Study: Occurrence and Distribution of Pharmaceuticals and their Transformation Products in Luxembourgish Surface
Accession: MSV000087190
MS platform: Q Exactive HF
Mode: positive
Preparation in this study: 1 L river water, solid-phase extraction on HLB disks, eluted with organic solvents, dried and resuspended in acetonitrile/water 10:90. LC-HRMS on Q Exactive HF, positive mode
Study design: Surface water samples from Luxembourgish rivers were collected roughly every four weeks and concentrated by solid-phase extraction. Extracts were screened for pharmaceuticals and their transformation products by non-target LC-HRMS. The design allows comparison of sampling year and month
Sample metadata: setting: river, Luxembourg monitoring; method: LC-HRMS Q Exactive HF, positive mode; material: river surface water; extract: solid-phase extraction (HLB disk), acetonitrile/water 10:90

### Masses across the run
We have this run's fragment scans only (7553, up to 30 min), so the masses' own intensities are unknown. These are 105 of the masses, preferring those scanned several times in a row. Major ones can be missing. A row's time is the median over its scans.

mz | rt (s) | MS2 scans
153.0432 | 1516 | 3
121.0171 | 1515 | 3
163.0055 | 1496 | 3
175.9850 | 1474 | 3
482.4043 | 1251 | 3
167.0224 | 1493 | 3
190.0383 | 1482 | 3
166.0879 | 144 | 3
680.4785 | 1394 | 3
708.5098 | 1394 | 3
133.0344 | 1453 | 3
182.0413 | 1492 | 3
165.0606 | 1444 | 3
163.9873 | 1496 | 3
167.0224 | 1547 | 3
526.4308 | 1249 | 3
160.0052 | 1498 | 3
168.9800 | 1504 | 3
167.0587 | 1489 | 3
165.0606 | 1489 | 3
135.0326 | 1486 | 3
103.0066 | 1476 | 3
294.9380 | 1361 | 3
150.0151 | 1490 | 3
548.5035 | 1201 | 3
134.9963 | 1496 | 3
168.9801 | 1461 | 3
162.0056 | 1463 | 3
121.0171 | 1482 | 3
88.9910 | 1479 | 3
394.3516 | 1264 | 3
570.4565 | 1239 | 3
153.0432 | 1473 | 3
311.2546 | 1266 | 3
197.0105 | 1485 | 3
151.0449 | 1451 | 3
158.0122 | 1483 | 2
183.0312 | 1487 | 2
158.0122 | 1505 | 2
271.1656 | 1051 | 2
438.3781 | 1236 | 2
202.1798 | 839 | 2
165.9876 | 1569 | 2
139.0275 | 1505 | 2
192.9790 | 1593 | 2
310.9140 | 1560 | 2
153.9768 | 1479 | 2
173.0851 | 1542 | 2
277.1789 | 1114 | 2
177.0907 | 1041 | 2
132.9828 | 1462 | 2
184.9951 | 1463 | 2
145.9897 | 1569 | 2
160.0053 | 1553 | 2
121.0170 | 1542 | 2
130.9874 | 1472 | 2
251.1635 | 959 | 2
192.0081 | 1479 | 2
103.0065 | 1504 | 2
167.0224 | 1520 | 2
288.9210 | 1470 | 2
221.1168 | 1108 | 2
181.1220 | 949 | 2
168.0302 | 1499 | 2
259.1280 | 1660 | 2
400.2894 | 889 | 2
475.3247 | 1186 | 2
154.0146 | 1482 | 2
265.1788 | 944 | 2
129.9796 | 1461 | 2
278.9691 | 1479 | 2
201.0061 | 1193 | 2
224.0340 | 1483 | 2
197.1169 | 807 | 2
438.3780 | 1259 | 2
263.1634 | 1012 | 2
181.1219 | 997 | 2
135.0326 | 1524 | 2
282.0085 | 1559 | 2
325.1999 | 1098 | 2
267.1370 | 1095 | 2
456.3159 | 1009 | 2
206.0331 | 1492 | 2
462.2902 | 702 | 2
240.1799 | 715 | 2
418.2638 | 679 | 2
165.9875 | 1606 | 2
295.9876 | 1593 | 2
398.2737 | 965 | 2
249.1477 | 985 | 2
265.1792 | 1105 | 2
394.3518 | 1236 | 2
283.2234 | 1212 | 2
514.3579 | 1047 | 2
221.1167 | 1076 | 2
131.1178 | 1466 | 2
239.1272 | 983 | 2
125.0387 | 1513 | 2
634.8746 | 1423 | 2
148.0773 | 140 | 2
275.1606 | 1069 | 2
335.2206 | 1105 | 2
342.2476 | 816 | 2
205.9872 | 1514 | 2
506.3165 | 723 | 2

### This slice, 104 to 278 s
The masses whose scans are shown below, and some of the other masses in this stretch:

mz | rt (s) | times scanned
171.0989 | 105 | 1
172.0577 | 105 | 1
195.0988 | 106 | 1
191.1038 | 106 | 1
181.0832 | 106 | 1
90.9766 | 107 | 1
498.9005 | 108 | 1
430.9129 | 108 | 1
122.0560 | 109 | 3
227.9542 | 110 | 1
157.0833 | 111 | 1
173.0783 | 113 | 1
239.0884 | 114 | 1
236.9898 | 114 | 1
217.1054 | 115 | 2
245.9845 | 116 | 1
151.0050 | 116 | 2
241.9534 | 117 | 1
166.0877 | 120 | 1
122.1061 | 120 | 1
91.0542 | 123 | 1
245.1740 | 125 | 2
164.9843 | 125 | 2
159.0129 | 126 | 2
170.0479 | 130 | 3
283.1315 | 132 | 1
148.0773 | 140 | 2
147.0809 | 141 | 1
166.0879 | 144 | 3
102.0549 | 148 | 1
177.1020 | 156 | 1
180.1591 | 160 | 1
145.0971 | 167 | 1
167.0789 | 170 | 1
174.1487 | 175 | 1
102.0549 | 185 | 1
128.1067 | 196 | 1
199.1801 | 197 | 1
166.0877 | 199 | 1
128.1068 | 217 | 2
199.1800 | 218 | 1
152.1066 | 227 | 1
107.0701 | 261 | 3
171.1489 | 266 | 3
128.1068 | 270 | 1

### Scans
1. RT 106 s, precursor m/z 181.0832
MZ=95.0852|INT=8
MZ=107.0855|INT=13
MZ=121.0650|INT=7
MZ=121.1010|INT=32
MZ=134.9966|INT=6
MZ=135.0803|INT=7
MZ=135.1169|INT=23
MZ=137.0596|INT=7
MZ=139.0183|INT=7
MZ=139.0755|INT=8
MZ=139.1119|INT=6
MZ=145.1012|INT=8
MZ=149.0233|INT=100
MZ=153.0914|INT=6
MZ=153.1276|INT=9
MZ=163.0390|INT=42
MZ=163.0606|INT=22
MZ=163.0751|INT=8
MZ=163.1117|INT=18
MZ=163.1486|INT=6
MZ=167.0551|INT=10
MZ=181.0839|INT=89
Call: Ion formula probably C8H14NaO3+. The call may need more than this one scan.

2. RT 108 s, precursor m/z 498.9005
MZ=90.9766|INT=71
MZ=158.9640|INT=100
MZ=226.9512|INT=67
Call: Reads as salt cluster ion.

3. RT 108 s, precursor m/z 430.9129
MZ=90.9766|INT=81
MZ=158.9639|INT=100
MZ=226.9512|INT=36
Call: Reads as salt cluster ion.

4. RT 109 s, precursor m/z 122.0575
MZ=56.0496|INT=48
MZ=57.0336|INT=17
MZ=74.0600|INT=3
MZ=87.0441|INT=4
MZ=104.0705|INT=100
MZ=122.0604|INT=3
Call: Ion formula probably C7H8NO+.

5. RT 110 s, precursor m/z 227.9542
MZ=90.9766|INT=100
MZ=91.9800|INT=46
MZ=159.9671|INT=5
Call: Reads as inorganic or metal-containing ion.

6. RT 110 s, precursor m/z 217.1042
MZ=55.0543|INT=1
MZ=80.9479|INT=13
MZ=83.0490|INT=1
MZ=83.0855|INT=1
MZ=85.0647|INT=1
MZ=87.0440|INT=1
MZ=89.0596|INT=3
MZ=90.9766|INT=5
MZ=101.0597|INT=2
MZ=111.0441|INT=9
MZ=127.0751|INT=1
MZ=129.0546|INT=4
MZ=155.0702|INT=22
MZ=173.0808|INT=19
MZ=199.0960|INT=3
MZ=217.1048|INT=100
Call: Ion formula probably C9H14N4NaO+. A better scan would help confirm this.

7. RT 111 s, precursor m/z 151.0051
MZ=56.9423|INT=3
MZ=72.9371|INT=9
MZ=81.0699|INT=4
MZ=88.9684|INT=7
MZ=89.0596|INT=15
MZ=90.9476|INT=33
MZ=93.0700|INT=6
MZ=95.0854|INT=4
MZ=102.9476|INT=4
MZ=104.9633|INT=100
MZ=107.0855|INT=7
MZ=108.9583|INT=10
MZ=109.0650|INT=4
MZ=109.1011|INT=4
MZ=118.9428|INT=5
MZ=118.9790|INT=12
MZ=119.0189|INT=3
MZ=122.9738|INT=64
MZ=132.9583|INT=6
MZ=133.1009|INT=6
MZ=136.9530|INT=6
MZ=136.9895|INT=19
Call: Reads as inorganic or metal-containing ion.

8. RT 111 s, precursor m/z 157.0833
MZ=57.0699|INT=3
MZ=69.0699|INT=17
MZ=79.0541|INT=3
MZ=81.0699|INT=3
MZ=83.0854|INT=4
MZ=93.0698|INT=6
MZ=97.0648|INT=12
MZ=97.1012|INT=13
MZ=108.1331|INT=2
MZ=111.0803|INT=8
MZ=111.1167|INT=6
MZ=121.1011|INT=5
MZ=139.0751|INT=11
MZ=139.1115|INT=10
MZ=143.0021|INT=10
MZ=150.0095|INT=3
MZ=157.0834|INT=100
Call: C6H14NaO3+; most likely C6H14O3 as [M+Na]+. No structure assigned.

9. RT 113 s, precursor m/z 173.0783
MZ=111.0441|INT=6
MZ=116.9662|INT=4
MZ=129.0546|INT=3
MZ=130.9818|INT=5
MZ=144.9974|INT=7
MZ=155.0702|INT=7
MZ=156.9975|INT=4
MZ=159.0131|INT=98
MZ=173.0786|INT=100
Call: Ion formula probably C6H14NaO4+. This ion alone may not settle the call.

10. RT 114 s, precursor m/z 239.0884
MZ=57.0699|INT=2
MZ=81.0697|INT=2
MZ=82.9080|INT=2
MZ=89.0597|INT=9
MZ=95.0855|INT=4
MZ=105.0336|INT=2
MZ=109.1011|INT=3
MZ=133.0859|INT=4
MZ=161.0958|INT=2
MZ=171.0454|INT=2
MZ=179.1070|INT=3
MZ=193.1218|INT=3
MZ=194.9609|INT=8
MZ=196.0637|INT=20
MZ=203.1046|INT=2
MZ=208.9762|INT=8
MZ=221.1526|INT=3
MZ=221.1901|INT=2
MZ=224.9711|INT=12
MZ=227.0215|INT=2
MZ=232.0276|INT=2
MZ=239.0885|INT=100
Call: Ion formula C10H16NaO5+; adduct and structure open. This ion alone may not settle the call.

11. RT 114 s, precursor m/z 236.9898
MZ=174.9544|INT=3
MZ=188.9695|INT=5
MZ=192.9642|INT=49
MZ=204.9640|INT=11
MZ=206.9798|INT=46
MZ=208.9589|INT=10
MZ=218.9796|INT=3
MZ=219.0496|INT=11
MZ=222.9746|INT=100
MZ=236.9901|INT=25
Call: Reads as inorganic or metal-containing ion. A better scan would help confirm this.

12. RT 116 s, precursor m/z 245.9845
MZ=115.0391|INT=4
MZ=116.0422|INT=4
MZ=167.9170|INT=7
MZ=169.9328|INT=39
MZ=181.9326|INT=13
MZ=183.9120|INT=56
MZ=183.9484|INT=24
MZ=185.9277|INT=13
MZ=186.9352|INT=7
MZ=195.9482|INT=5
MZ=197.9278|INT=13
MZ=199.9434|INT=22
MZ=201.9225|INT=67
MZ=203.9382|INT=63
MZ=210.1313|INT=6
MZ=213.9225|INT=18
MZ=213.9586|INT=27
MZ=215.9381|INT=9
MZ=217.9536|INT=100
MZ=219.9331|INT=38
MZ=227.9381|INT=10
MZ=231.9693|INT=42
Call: Reads as inorganic or metal-containing ion.

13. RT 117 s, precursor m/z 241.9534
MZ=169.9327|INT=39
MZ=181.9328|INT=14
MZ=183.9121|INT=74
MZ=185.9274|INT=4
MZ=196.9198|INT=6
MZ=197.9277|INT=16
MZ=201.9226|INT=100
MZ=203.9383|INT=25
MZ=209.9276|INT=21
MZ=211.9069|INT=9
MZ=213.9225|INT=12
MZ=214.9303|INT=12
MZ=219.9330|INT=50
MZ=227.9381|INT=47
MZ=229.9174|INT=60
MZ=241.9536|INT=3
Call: Reads as inorganic or metal-containing ion.

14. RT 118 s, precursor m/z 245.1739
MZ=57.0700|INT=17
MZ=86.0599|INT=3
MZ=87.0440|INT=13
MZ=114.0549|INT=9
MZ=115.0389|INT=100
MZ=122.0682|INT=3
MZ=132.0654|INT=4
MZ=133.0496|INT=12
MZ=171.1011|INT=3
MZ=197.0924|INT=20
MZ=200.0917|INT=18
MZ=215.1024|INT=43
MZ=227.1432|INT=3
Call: Ion formula probably C13H25O4+.
Peak formulas, by exact mass:
  m/z 57.0700 C4H9+
  m/z 87.0440 C4H7O2+
  m/z 115.0389 C5H7O3+
  m/z 133.0496 C5H9O4+

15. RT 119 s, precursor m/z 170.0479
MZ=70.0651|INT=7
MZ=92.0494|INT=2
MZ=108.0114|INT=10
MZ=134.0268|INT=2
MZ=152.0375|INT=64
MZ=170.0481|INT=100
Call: [M+H]+ of C4H11NO4S; best candidate, uncertain: 2-(2-hydroxyethylamino)ethanesulfonic acid, O=S(=O)(O)CCNCCO.
Peak formulas, by exact mass:
  m/z 70.0651 C4H8N+
  m/z 108.0114 C2H6NO2S+ loss of C2H6O2
  m/z 152.0375 C4H10NO3S+ loss of H2O
  m/z 170.0481 precursor
Candidates for C4H11NO4S [M+H]+, with the chance of each:
  2-(2-hydroxyethylamino)ethanesulfonic acid, O=S(=O)(O)CCNCCO, p=0.58
  something else, p=0.42

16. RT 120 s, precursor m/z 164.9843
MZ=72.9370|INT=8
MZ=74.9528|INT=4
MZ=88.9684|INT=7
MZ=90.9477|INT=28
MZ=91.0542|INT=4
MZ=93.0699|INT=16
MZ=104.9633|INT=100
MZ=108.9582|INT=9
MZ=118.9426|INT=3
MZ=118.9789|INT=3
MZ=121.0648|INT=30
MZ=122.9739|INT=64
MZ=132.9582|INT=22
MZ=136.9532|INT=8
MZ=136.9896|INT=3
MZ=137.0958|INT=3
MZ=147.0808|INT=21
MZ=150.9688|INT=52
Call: Likely iron adduct ion: FeC3H9O4+.

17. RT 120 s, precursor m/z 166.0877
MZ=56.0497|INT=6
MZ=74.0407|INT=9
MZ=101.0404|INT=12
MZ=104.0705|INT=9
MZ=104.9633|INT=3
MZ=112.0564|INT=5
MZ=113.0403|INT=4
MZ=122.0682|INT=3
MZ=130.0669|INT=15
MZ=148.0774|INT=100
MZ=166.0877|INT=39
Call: Mass differences fit H2O to 148.0774, 2 H2O to 130.0669. Low-mass fragments fit 104.0705 C4H10NO2+, 56.0497 C3H6N+.

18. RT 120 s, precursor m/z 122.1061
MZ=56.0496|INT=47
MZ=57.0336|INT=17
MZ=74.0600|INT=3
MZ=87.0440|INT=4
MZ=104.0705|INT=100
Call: Not annotated.

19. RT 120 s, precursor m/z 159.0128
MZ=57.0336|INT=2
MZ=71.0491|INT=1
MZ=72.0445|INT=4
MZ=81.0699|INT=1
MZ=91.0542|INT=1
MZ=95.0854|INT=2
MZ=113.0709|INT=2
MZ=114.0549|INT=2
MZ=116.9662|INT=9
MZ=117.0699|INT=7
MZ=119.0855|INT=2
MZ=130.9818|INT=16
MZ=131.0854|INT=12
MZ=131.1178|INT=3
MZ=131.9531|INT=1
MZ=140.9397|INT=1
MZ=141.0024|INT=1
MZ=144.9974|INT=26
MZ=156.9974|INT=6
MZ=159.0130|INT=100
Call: Mass differences fit C2H4 to 130.9818, C3H6 to 116.9662. Low-mass fragments fit 57.0336 C3H5O+.

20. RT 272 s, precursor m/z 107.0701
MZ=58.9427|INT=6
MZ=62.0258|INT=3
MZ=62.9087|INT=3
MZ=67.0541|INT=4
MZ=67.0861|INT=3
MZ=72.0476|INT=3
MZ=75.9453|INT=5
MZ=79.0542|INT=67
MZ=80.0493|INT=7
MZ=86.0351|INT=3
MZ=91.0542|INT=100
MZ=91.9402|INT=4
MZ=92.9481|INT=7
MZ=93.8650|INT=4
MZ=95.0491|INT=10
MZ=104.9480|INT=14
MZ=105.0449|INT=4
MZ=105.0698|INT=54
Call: Ion formula probably C4H11O3+. The call may need more than this one scan.

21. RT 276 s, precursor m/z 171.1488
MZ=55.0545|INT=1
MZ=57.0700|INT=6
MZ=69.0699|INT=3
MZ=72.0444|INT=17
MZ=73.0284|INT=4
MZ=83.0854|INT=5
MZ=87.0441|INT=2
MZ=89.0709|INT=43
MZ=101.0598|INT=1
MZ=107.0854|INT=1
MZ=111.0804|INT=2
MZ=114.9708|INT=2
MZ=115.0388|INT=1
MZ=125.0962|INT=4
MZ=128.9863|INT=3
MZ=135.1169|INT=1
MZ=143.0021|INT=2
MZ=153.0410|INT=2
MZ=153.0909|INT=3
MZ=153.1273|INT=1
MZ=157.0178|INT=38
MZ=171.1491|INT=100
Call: [M+H]+ of C9H18N2O; a weak lead is 3-Cyclohexyl-1,1-dimethylurea, CN(C)C(=O)NC1CCCCC1 or something close to it.
Peak formulas, by exact mass:
  m/z 57.0700 C4H9+
  m/z 69.0699 C5H9+
  m/z 72.0444 C3H6NO+ loss of C6H13N
  m/z 83.0854 C6H11+ loss of C3H8N2O
  m/z 89.0709 C3H9N2O+ loss of C6H10
  m/z 111.0804 C7H11O+ loss of C2H8N2
  m/z 125.0962 C8H13O+ loss of CH6N2
  m/z 171.1491 precursor
Candidates for C9H18N2O [M+H]+, with the chance of each:
  3-Cyclohexyl-1,1-dimethylurea, CN(C)C(=O)NC1CCCCC1, p=0.29
  something else, p=0.71

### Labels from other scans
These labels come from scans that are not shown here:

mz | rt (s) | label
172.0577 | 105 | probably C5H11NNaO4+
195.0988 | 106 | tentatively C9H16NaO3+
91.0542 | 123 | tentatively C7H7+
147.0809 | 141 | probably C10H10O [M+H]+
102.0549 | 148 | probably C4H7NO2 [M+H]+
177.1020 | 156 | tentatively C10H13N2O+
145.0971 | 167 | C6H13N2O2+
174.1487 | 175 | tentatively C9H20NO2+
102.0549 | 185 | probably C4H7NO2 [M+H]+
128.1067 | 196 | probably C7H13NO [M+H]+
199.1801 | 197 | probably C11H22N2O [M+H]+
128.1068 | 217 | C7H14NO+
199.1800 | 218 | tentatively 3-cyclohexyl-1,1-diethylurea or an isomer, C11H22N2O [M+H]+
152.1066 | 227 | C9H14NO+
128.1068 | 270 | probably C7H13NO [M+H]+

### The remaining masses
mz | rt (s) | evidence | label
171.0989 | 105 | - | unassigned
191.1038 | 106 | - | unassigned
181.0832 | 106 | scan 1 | tentatively C8H14NaO3+
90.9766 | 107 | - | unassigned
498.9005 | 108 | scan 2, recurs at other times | probably a salt cluster ion (perhaps background, or a peak's tail)
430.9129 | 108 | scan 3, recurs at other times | probably a salt cluster ion (perhaps background, or a peak's tail)
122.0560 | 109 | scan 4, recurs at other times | tentatively C7H8NO+ (perhaps background, or a peak's tail)
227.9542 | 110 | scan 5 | probably an inorganic or metal-containing ion
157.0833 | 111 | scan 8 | probably C6H14O3 [M+Na]+
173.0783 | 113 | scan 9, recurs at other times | tentatively C6H14NaO4+ (perhaps background, or a peak's tail)
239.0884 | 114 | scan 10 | probably C10H16NaO5+
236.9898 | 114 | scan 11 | probably an inorganic or metal-containing ion
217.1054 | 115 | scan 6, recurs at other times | tentatively C9H14N4NaO+ (perhaps background, or a peak's tail)
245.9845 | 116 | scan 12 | probably an inorganic or metal-containing ion
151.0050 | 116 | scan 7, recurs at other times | probably an inorganic or metal-containing ion (perhaps background, or a peak's tail)
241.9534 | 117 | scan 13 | probably an inorganic or metal-containing ion
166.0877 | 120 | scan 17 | unassigned
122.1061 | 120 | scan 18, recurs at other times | unassigned (perhaps background, or a peak's tail)
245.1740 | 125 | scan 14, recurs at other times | tentatively C13H25O4+ (perhaps background, or a peak's tail)
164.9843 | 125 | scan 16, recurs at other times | probably an iron adduct ion (perhaps background, or a peak's tail)
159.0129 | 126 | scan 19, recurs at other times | unassigned (perhaps background, or a peak's tail)
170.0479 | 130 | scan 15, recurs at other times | tentatively 2-(2-hydroxyethylamino)ethanesulfonic acid, C4H11NO4S [M+H]+ (perhaps background, or a peak's tail)
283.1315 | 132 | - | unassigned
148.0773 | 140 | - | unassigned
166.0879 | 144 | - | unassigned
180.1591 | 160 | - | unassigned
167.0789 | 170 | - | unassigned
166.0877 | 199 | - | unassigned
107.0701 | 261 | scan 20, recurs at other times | tentatively C4H11O3+ (perhaps background, or a peak's tail)
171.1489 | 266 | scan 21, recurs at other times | tentatively 3-Cyclohexyl-1,1-dimethylurea or an isomer, C9H18N2O [M+H]+ (perhaps background, or a peak's tail)